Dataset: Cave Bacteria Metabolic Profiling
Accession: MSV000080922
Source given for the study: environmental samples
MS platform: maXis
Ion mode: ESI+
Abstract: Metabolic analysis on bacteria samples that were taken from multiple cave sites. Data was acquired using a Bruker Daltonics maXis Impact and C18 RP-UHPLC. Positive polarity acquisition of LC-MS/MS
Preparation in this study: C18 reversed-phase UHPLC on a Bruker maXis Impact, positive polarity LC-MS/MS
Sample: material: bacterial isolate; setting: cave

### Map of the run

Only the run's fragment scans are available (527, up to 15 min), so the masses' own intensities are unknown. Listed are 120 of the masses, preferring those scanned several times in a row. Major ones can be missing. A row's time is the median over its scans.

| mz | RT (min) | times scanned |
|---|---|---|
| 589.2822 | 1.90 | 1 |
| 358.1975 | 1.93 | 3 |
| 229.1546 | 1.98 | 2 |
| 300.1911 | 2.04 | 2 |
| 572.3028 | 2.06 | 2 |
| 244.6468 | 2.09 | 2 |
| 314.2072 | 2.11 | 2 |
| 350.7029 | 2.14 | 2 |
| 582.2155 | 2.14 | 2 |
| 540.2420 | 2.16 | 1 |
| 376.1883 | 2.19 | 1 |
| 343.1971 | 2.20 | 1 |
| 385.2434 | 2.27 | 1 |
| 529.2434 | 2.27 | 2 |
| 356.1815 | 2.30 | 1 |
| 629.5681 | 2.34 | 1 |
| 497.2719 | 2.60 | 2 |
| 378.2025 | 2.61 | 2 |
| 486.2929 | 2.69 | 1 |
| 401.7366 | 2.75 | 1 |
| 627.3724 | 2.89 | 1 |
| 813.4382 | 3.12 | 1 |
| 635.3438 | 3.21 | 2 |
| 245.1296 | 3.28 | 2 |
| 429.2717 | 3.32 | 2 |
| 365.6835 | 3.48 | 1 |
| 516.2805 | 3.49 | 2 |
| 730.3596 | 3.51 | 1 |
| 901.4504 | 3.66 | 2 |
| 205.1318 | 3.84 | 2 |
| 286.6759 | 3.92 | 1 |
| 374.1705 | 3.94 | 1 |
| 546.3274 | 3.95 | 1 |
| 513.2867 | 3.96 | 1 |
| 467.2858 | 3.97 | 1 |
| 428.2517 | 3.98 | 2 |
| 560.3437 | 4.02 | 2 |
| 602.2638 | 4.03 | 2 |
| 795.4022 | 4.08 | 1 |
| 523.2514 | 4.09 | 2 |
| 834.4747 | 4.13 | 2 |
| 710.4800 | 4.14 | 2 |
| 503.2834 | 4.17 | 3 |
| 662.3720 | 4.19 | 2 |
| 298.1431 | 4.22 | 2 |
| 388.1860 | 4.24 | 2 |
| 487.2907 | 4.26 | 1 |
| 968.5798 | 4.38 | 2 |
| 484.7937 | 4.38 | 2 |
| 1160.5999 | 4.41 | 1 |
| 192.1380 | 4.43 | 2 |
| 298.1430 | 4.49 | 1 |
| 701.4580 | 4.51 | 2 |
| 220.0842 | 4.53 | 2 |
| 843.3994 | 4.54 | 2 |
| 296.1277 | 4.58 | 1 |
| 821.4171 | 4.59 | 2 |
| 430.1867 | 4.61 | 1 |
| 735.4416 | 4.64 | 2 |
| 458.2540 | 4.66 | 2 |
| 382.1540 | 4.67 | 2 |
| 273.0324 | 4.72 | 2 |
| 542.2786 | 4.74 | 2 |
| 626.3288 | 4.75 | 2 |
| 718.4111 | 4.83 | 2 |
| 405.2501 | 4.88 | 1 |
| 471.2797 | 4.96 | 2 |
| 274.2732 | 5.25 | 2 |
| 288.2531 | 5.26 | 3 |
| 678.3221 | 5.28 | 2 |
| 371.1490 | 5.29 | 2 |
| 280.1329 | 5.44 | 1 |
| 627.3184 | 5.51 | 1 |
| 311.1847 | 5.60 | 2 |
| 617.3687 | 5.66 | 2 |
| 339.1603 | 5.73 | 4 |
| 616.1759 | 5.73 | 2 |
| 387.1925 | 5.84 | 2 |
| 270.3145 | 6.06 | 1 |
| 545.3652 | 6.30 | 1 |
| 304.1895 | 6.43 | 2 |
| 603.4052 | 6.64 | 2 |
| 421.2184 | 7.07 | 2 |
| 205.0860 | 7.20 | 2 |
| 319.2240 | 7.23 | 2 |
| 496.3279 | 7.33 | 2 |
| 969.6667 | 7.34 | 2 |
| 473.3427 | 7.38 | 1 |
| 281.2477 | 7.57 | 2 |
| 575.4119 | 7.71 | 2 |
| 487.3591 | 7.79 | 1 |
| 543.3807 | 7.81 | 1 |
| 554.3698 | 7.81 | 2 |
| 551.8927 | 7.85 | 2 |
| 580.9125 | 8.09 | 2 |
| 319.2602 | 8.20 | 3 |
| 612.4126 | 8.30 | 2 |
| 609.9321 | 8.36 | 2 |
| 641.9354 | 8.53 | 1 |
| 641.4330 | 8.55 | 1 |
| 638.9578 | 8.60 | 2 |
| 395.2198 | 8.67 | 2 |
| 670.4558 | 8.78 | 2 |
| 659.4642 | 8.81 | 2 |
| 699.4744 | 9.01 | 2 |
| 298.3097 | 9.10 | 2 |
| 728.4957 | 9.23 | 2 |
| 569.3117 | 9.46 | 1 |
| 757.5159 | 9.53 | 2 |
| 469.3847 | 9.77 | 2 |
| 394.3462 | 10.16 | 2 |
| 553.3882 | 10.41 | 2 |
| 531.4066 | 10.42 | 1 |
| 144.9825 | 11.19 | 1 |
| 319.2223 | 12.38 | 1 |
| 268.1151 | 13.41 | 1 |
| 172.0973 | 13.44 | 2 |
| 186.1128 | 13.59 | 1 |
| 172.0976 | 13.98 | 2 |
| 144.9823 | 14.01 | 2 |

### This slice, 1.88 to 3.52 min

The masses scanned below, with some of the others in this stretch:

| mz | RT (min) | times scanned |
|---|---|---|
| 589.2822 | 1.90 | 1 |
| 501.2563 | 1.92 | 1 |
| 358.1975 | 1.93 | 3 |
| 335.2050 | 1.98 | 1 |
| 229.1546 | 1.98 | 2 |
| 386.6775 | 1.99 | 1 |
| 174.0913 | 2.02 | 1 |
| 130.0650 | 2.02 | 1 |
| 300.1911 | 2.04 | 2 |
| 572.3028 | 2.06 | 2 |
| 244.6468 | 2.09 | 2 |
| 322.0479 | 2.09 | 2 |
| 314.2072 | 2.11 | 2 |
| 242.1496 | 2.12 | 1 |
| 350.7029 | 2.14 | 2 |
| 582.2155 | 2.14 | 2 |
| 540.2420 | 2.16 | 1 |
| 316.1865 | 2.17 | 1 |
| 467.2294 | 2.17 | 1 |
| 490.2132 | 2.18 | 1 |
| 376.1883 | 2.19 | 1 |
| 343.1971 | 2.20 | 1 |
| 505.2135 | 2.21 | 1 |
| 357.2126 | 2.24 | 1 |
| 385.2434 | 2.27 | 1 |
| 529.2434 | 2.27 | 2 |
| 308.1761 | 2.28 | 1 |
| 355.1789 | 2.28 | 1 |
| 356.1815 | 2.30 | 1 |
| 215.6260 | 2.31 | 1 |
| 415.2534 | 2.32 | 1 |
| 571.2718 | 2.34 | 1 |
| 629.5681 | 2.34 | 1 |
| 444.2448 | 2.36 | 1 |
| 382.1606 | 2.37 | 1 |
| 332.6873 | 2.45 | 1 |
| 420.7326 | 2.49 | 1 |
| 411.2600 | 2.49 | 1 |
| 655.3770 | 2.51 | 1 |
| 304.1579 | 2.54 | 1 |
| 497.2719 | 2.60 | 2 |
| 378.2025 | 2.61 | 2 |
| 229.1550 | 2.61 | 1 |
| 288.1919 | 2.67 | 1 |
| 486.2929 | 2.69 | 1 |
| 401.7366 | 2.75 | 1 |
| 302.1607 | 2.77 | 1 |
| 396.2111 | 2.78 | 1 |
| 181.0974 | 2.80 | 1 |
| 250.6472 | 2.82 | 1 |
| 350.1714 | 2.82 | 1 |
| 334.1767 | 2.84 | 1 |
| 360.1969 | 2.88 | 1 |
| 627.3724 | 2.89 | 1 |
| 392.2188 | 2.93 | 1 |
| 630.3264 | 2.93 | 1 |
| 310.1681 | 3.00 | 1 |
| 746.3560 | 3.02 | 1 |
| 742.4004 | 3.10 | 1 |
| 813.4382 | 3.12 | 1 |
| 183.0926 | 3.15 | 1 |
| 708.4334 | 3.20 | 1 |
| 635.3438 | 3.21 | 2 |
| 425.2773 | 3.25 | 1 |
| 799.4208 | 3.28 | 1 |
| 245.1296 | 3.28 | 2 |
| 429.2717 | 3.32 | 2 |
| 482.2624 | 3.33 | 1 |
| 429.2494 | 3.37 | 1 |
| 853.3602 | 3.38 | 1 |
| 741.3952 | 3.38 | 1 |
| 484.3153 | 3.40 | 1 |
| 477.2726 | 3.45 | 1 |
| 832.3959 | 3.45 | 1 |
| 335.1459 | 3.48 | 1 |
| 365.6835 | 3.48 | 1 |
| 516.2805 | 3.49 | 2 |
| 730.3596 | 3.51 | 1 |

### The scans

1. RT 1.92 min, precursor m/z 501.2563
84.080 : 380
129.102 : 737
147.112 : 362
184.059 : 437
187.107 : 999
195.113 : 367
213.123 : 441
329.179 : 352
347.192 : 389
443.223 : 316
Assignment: Fragments with one fitting formula: 84.080 C5H10N+. Often a marker: 84.080 (lysine or pipecolate immonium); isomers are possible.

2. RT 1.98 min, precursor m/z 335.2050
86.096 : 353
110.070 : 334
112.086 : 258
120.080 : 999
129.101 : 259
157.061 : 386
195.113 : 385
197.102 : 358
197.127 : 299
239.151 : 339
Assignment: Fragments with one fitting formula: 86.096 C5H12N+. Often a marker: 86.096 (leucine or isoleucine immonium); isomers are possible.

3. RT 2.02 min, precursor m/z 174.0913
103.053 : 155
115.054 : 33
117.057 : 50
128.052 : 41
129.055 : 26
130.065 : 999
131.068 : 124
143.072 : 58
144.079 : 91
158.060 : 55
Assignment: Likely formula C11H11NO ([M+H]+, ion C11H12NO+). (p = 0.90).
Peaks:
- m/z 103.053 C8H7+
- m/z 130.065 C9H8N+
- m/z 144.079 C10H10N+
- m/z 158.060 C10H8NO+

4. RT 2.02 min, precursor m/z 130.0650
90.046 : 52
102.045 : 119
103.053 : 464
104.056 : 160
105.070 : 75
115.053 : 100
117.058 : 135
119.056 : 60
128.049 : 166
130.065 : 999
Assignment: Likely formula C9H7N ([M+H]+, ion C9H8N+). (p = 0.95).
Peaks:
- m/z 103.053 C8H7+
- m/z 130.065 C9H8N+ precursor
Ranked candidates for C9H7N [M+H]+:
- 3-[(1E)-1-Buten-3-yn-1-yl] pyridine, C#CC=Cc1cccnc1: 0.05
- Isoquinoline, c1ccc2cnccc2c1: 0.05
- Quinoline, c1ccc2ncccc2c1: 0.04
- 3-Methyleneindolenine, C=C1C=Nc2ccccc21: 0.03
- not listed: 0.83

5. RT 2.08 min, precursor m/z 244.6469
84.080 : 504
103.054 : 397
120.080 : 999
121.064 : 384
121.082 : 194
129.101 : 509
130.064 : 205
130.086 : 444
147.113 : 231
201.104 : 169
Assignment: Unknown.

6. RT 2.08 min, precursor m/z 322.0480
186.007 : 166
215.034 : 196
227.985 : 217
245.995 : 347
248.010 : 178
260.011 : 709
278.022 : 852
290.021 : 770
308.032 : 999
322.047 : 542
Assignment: Losses from the precursor: CH4O to 290.021. Tentative formulas, best first: C15H13ClNO5+ 0.09.

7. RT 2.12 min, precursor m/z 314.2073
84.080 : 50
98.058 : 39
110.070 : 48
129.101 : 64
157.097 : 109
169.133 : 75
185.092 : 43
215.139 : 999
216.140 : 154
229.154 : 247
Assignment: Likely formula C15H27N3O4 ([M+H]+, ion C15H28N3O4+). (p = 0.90).
Peaks:
- m/z 84.080 C5H10N+
- m/z 110.070 C5H8N3+
- m/z 129.101 C6H13N2O+
- m/z 157.097 C7H13N2O2+
- m/z 169.133 C9H17N2O+
- m/z 185.092 C8H13N2O3+
- m/z 215.139 C10H19N2O3+
- m/z 229.154 C11H21N2O3+

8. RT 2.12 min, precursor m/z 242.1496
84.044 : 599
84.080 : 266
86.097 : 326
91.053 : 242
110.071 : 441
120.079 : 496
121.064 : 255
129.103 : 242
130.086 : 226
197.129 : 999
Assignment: Likely formula C11H19N3O3 ([M+H]+, ion C11H20N3O3+). (p = 0.74). Likely class: Carboxylic acids and derivatives.
Peaks:
- m/z 84.044 C4H6NO+
- m/z 84.080 C5H10N+
- m/z 86.097 C5H12N+
- m/z 91.053 C7H7+
- m/z 110.071 C5H8N3+
- m/z 120.079 C8H10N+
- m/z 121.064 C8H9O+
- m/z 129.103 C6H13N2O+
- m/z 130.086 C6H12NO2+
- m/z 197.129 C10H17N2O2+
Ranked candidates for C11H19N3O3 [M+H]+:
- CC(C)CC1NC(=O)C(CCC(N)=O)NC1=O: 0.37
- 3-(5-butan-2-yl-3,6-dioxopiperazin-2-yl)propanamide, CCC(C)C1NC(=O)C(CCC(N)=O)NC1=O (in silico): 0.03
- not listed: 0.60

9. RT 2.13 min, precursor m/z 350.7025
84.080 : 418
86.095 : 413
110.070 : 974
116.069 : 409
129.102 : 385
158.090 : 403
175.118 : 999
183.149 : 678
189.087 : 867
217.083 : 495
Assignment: Fragments with one fitting formula: 116.069 C5H10NO2+, 86.095 C5H12N+, 84.080 C5H10N+. Often a marker: 86.095 (leucine or isoleucine immonium), 84.080 (lysine or pipecolate immonium); isomers are possible.

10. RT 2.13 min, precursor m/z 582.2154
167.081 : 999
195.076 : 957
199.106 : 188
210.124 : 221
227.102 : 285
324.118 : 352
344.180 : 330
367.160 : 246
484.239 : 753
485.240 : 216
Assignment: Likely formula C21H36N5O12P ([M+H]+, ion C21H37N5O12P+). (p = 0.91).
Peaks:
- m/z 484.239 C21H34N5O8+

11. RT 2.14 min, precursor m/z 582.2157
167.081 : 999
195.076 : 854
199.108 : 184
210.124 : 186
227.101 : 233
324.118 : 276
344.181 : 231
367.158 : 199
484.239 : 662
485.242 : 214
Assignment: Likely formula C21H36N5O12P ([M+H]+, ion C21H37N5O12P+). (p = 0.91).
Peaks:
- m/z 167.081 C8H11N2O2+
- m/z 484.239 C21H34N5O8+

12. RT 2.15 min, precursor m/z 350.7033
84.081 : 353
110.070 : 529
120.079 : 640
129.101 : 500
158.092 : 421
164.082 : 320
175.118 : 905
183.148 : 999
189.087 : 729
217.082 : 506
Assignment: Fragments with one fitting formula: 84.081 C5H10N+. Often a marker: 84.081 (lysine or pipecolate immonium); isomers are possible.

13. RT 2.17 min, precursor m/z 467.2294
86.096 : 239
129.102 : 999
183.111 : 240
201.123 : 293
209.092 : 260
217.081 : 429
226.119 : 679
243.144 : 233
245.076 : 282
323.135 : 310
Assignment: Fragments with one fitting formula: 86.096 C5H12N+. Often a marker: 86.096 (leucine or isoleucine immonium); isomers are possible.

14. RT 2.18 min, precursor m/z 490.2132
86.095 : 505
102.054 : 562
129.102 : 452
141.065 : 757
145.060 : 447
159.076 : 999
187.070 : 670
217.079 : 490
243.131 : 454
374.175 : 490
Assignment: Fragments with one fitting formula: 102.054 C4H8NO2+, 86.095 C5H12N+. Often a marker: 86.095 (leucine or isoleucine immonium); isomers are possible.

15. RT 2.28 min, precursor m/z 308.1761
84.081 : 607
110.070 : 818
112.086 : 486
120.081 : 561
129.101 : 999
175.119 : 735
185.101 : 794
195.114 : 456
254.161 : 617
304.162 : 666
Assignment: Fragments with one fitting formula: 84.081 C5H10N+. Often a marker: 84.081 (lysine or pipecolate immonium); isomers are possible.

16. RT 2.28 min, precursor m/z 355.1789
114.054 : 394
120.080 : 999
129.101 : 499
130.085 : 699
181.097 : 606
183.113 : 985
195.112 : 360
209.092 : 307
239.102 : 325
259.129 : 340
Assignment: Not annotated.

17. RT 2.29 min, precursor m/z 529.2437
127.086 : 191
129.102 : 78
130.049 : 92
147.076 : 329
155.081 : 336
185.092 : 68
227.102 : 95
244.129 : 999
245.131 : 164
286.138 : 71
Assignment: Tentative composition C23H37N4O10+. This ion alone may not settle the call. (p = 0.55).
Peaks:
- m/z 127.086 C6H11N2O+
- m/z 129.102 C6H13N2O+
- m/z 130.049 C5H8NO3+
- m/z 147.076 C5H11N2O3+
- m/z 155.081 C7H11N2O2+
- m/z 185.092 C8H13N2O3+
- m/z 227.102 C10H15N2O4+
- m/z 244.129 C10H18N3O4+
- m/z 286.138 C12H20N3O5+

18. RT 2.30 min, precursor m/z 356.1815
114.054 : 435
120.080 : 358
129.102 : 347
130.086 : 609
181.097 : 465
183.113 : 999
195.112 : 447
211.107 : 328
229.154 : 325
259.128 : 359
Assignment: Tentative formulas, best first: C16H26N3O6+ 0.16.

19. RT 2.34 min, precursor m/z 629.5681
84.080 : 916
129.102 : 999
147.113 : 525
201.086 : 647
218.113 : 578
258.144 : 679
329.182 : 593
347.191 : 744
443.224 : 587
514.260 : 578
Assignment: Fragments with one fitting formula: 84.080 C5H10N+. Often a marker: 84.080 (lysine or pipecolate immonium); isomers are possible.

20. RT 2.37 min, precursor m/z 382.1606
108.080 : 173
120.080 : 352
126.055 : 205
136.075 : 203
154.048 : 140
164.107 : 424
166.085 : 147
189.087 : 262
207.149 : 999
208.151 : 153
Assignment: Tentative formulas, best first: C17H24N3O7+ 0.20.

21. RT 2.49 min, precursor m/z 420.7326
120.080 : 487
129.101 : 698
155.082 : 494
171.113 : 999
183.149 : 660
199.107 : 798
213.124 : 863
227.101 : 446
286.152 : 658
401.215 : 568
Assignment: Unassigned.

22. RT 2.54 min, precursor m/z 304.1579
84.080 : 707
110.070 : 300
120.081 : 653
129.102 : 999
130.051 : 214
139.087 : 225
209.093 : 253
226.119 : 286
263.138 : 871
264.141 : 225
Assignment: Fragments with one fitting formula: 84.080 C5H10N+. Often a marker: 84.080 (lysine or pipecolate immonium); isomers are possible.

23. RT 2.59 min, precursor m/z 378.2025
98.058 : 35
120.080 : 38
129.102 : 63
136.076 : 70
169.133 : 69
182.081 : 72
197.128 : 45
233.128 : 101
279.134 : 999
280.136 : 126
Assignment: Tentatively Val-Pro-Tyr, CC(C)C(N)C(=O)N1CCCC1C(=O)NC(Cc1ccc(O)cc1)C(=O)O or a related isomer (C19H27N3O5, [M+H]+). (p = 0.53). Likely class: Carboxylic acids and derivatives.
Peaks:
- m/z 129.102 C6H13N2O+
- m/z 136.076 C8H10NO+
- m/z 169.133 C9H17N2O+
- m/z 182.081 C9H12NO3+
- m/z 197.128 C10H17N2O2+
- m/z 233.128 C13H17N2O2+
- m/z 279.134 C14H19N2O4+

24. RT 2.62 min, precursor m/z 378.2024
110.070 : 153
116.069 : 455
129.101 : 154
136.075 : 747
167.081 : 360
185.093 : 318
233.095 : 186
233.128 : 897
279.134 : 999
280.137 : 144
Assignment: Likely formula C19H27N3O5 ([M+H]+, ion C19H28N3O5+). (p = 0.92). Likely class: Carboxylic acids and derivatives.
Peaks:
- m/z 110.070 C5H8N3+
- m/z 116.069 C5H10NO2+
- m/z 129.101 C6H13N2O+
- m/z 136.075 C8H10NO+
- m/z 167.081 C8H11N2O2+
- m/z 185.093 C8H13N2O3+
- m/z 233.128 C13H17N2O2+
- m/z 279.134 C14H19N2O4+
Ranked candidates for C19H27N3O5 [M+H]+:
- Val-Pro-Tyr, CC(C)C(N)C(=O)N1CCCC1C(=O)NC(Cc1ccc(O)cc1)C(=O)O: 0.53
- not listed: 0.47

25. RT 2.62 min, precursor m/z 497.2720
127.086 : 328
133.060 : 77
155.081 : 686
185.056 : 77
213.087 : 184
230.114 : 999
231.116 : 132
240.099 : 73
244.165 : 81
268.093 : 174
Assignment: Tentatively CCC(C)C(NC(=O)C1CCCN1C(=O)CN)C(=O)N1CCCC1C(=O)NC(CC(N)=O)C(=O)O or a related isomer (C22H36N6O7, [M+H]+). (p = 0.52). Likely class: Polypeptides.
Peaks:
- m/z 127.086 C6H11N2O+
- m/z 133.060 C4H9N2O3+
- m/z 155.081 C7H11N2O2+
- m/z 230.114 C9H16N3O4+
- m/z 240.099 C10H14N3O4+
- m/z 244.165 C11H22N3O3+
- m/z 268.093 C11H14N3O5+

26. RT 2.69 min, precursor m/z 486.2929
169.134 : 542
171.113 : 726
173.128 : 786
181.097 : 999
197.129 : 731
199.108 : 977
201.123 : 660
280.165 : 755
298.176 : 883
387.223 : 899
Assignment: Unknown.

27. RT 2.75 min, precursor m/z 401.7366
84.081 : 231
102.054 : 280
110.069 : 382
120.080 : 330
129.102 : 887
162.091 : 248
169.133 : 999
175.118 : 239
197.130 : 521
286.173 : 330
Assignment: Fragments with one fitting formula: 102.054 C4H8NO2+, 84.081 C5H10N+. Often a marker: 84.081 (lysine or pipecolate immonium); isomers are possible.

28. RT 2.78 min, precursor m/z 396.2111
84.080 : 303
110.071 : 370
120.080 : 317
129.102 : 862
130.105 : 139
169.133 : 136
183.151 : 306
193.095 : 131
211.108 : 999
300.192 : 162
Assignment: Fragments with one fitting formula: 84.080 C5H10N+. Often a marker: 84.080 (lysine or pipecolate immonium); isomers are possible. Tentative formulas, best first: C19H30N3O6+ 0.08.

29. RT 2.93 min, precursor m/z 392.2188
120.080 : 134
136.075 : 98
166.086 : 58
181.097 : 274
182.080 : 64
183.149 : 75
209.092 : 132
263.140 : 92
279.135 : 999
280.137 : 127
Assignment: Tentatively Ile-Pro-Tyr, CCC(C)C(N)C(=O)N1CCCC1C(=O)NC(Cc1ccc(O)cc1)C(=O)O or a related isomer (C20H29N3O5, [M+H]+). (p = 0.51).
Peaks:
- m/z 120.080 C8H10N+
- m/z 136.075 C8H10NO+
- m/z 166.086 C9H12NO2+
- m/z 181.097 C9H13N2O2+
- m/z 182.080 C9H12NO3+
- m/z 183.149 C10H19N2O+
- m/z 209.092 C10H13N2O3+
- m/z 263.140 C14H19N2O3+
- m/z 279.135 C14H19N2O4+

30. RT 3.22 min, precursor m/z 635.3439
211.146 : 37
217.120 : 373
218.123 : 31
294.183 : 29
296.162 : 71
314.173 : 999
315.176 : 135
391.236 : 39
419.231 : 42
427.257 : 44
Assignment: Likely formula C30H46N6O9 ([M+H]+, ion C30H47N6O9+). (p = 0.93). Likely class: Polypeptides.
Ranked candidates for C30H46N6O9 [M+H]+:
- CC(C)CC(NC(=O)C1CCCN1C(=O)C1CCC(=O)N1)C(=O)N1CCCC1C(=O)N1CCCC1C(=O)NC(C(=O)O)C(C)O (in silico): 0.13
- CCC(C)C(NC(=O)C1CCCN1C(=O)C1CCC(=O)N1)C(=O)N1CCCC1C(=O)N1CCCC1C(=O)NC(C(=O)O)C(C)O (in silico): 0.03
- not listed: 0.84

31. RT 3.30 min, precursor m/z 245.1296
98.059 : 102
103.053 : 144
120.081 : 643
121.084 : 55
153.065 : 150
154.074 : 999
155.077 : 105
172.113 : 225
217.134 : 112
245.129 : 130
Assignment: Ion formula C14H17N2O2+; adduct and structure open. (p = 1.00). Likely class: Carboxylic acids and derivatives.
Peaks:
- m/z 98.059 C5H8NO+
- m/z 103.053 C8H7+
- m/z 120.081 C8H10N+
- m/z 153.065 C7H9N2O2+
- m/z 172.113 C12H14N+
- m/z 217.134 C13H17N2O+
- m/z 245.129 C14H17N2O2+ precursor

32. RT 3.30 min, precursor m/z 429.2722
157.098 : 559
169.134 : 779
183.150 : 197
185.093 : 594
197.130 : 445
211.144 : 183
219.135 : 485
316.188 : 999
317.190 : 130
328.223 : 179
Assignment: Ion formula C20H37N4O6+; adduct and structure open. (p = 1.00).
Peaks:
- m/z 157.098 C7H13N2O2+
- m/z 169.134 C9H17N2O+
- m/z 183.150 C10H19N2O+
- m/z 185.093 C8H13N2O3+
- m/z 197.130 C10H17N2O2+
- m/z 211.144 C11H19N2O2+
- m/z 219.135 C9H19N2O4+
- m/z 328.223 C16H30N3O4+

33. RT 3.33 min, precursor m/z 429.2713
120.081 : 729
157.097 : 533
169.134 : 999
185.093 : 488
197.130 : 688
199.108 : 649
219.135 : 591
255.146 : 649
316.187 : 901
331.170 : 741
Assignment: Ion formula C20H37N4O6+; adduct and structure open. A better scan would help confirm this. (p = 0.98).
Peaks:
- m/z 120.081 C8H10N+
- m/z 157.097 C7H13N2O2+
- m/z 169.134 C9H17N2O+
- m/z 185.093 C8H13N2O3+
- m/z 197.130 C10H17N2O2+
- m/z 199.108 C9H15N2O3+
- m/z 219.135 C9H19N2O4+
- m/z 255.146 C11H19N4O3+

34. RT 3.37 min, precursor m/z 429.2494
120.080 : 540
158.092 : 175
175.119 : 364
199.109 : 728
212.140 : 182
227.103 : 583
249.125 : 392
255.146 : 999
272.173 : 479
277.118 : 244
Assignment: Not annotated.

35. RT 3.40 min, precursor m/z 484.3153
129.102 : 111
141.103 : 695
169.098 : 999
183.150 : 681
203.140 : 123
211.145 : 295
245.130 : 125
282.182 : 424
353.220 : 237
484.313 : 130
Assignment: Likely formula C23H41N5O6 ([M+H]+, ion C23H42N5O6+). (p = 0.92). Likely class: Polypeptides.
Peaks:
- m/z 129.102 C6H13N2O+
- m/z 141.103 C7H13N2O+
- m/z 169.098 C8H13N2O2+
- m/z 183.150 C10H19N2O+
- m/z 203.140 C9H19N2O3+
- m/z 211.145 C11H19N2O2+
- m/z 245.130 C14H17N2O2+
- m/z 282.182 C14H24N3O3+
- m/z 484.313 C23H42N5O6+ precursor

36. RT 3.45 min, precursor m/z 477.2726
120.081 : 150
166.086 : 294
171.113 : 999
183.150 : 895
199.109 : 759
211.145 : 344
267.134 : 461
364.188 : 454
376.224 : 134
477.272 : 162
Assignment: Likely formula C24H36N4O6 ([M+H]+, ion C24H37N4O6+). (p = 0.95). Likely class: Polypeptides.
Peaks:
- m/z 120.081 C8H10N+
- m/z 166.086 C9H12NO2+
- m/z 171.113 C8H15N2O2+
- m/z 183.150 C10H19N2O+
- m/z 199.109 C9H15N2O3+
- m/z 211.145 C11H19N2O2+
- m/z 267.134 C13H19N2O4+
- m/z 376.224 C20H30N3O4+
- m/z 477.272 C24H37N4O6+ precursor

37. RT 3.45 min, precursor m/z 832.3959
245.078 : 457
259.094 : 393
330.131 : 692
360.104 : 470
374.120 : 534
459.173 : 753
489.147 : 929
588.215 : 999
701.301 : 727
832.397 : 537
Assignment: Tentative composition C35H58N7O16+. (p = 0.55)

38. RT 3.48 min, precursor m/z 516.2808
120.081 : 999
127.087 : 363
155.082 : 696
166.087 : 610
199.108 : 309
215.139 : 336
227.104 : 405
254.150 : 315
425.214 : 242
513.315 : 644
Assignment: Likely formula C26H37N5O6 ([M+H]+, ion C26H38N5O6+). (p = 0.90). Likely class: Polypeptides. A better scan would help confirm this.
Peaks:
- m/z 120.081 C8H10N+
- m/z 127.087 C6H11N2O+
- m/z 155.082 C7H11N2O2+
- m/z 166.087 C9H12NO2+
- m/z 199.108 C9H15N2O3+
- m/z 215.139 C10H19N2O3+
- m/z 227.104 C10H15N2O4+
- m/z 254.150 C12H20N3O3+
- m/z 425.214 C23H29N4O4+
Ranked candidates for C26H37N5O6 [M+H]+:
- CC(C)C(NC(=O)C1CCCN1C(=O)C(Cc1ccccc1)NC(=O)C1CCCN1C(=O)CN)C(=O)O (in silico): 0.16
- not listed: 0.84

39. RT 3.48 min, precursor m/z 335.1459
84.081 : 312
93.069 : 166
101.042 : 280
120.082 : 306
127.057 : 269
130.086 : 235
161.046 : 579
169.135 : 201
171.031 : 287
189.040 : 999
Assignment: [M+H]+ of C14H26N2O3S2, probably Lipoyllysine, NC(CCCCNC(=O)CCCCC1CCSS1)C(=O)O. (p = 0.71).
Peaks:
- m/z 84.081 C5H10N+
- m/z 93.069 C7H9+
- m/z 101.042 C5H9S+
- m/z 120.082 C8H10N+
- m/z 127.057 C7H11S+
- m/z 130.086 C6H12NO2+ from *CCCCC(N)C(=O)O
- m/z 161.046 C7H13S2+ from *CCCCC1CCSS1
- m/z 169.135 C9H17N2O+
- m/z 171.031 C8H11S2+
- m/z 189.040 C8H13OS2+ from *C(=O)CCCCC1CCSS1
Ranked candidates for C14H26N2O3S2 [M+H]+:
- Lipoyllysine, NC(CCCCNC(=O)CCCCC1CCSS1)C(=O)O: 0.71
- not listed: 0.29

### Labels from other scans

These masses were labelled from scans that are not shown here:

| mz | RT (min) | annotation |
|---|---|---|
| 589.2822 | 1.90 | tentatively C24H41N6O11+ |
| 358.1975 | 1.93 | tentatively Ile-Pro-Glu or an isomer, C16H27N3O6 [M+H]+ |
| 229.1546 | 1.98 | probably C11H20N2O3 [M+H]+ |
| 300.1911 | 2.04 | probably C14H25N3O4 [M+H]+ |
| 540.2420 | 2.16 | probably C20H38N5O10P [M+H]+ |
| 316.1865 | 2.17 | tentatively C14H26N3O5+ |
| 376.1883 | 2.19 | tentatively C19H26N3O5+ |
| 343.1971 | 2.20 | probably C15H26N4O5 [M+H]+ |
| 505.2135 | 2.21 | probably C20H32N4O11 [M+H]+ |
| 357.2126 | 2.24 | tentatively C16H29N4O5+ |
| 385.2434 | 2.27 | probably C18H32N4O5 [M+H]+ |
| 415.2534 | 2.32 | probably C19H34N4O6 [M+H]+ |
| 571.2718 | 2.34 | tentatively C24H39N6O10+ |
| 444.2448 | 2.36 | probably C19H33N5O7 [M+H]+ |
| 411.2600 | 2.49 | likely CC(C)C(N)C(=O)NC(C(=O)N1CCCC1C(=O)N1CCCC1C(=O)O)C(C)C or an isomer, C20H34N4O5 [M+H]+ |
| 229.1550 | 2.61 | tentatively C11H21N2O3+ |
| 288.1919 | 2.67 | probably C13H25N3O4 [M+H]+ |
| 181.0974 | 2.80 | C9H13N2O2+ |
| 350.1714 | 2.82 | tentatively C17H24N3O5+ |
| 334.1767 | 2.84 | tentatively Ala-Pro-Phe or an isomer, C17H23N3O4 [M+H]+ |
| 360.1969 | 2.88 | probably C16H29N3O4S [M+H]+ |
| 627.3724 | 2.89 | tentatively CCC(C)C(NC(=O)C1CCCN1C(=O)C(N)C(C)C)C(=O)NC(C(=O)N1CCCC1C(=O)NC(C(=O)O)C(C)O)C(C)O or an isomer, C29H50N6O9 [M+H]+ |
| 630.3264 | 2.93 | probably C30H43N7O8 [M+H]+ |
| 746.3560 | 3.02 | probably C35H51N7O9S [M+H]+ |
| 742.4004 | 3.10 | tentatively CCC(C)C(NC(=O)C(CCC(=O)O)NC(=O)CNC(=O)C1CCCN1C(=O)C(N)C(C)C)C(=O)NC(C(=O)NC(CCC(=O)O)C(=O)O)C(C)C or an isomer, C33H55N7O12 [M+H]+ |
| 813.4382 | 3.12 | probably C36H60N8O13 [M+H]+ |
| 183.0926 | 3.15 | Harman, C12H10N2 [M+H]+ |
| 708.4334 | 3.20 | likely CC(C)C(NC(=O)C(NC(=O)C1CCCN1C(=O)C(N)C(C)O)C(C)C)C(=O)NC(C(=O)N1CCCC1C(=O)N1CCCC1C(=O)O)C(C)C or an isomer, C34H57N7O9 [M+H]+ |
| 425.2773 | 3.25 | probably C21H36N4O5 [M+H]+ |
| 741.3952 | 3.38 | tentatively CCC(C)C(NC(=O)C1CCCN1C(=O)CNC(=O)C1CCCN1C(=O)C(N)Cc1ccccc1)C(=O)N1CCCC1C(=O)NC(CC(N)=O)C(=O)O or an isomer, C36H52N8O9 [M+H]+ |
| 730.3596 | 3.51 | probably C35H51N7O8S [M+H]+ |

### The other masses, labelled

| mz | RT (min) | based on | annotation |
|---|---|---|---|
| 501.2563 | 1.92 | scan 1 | unlabelled |
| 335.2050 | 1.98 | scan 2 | unlabelled |
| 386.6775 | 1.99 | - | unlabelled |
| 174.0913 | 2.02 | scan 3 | probably C11H11NO [M+H]+ |
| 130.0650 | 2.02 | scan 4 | probably C9H7N [M+H]+ |
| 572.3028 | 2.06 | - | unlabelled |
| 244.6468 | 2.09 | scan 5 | unlabelled |
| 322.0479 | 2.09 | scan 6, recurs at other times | unlabelled (perhaps background, or a peak's tail) |
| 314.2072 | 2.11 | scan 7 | probably C15H27N3O4 [M+H]+ |
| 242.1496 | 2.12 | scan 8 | probably C11H19N3O3 [M+H]+ |
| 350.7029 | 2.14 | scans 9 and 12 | unlabelled |
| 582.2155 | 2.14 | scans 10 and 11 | probably C21H36N5O12P [M+H]+ |
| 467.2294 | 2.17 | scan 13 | unlabelled |
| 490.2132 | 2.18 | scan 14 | unlabelled |
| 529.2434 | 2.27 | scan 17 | tentatively C23H37N4O10+ |
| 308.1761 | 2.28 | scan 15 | unlabelled |
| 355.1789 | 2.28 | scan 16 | unlabelled |
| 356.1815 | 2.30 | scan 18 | unlabelled |
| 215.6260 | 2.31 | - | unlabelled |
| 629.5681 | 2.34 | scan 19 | unlabelled |
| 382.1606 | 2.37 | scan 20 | unlabelled |
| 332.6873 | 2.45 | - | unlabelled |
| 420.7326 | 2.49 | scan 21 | unlabelled |
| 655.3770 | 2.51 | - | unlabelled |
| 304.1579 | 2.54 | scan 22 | unlabelled |
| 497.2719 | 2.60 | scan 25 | tentatively CCC(C)C(NC(=O)C1CCCN1C(=O)CN)C(=O)N1CCCC1C(=O)NC(CC(N)=O)C(=O)O or an isomer, C22H36N6O7 [M+H]+ |
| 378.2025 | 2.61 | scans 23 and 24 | tentatively Val-Pro-Tyr or an isomer, C19H27N3O5 [M+H]+ |
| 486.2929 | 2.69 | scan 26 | unlabelled |
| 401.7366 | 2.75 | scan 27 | unlabelled |
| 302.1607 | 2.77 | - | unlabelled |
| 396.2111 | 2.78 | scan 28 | unlabelled |
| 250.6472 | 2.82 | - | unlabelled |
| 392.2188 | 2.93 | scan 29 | tentatively Ile-Pro-Tyr or an isomer, C20H29N3O5 [M+H]+ |
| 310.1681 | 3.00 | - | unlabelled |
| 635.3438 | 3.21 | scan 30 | probably C30H46N6O9 [M+H]+ |
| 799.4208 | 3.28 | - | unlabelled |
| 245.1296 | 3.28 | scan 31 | C14H17N2O2+ |
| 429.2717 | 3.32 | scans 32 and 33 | C20H37N4O6+ |
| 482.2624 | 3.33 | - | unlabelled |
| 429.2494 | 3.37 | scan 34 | unlabelled |
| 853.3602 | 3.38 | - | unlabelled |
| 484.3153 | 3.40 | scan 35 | probably C23H41N5O6 [M+H]+ |
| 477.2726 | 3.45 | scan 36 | probably C24H36N4O6 [M+H]+ |
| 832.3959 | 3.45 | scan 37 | tentatively C35H58N7O16+ |
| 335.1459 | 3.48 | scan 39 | likely Lipoyllysine, C14H26N2O3S2 [M+H]+ |
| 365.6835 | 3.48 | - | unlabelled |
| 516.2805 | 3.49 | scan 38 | probably C26H37N5O6 [M+H]+ |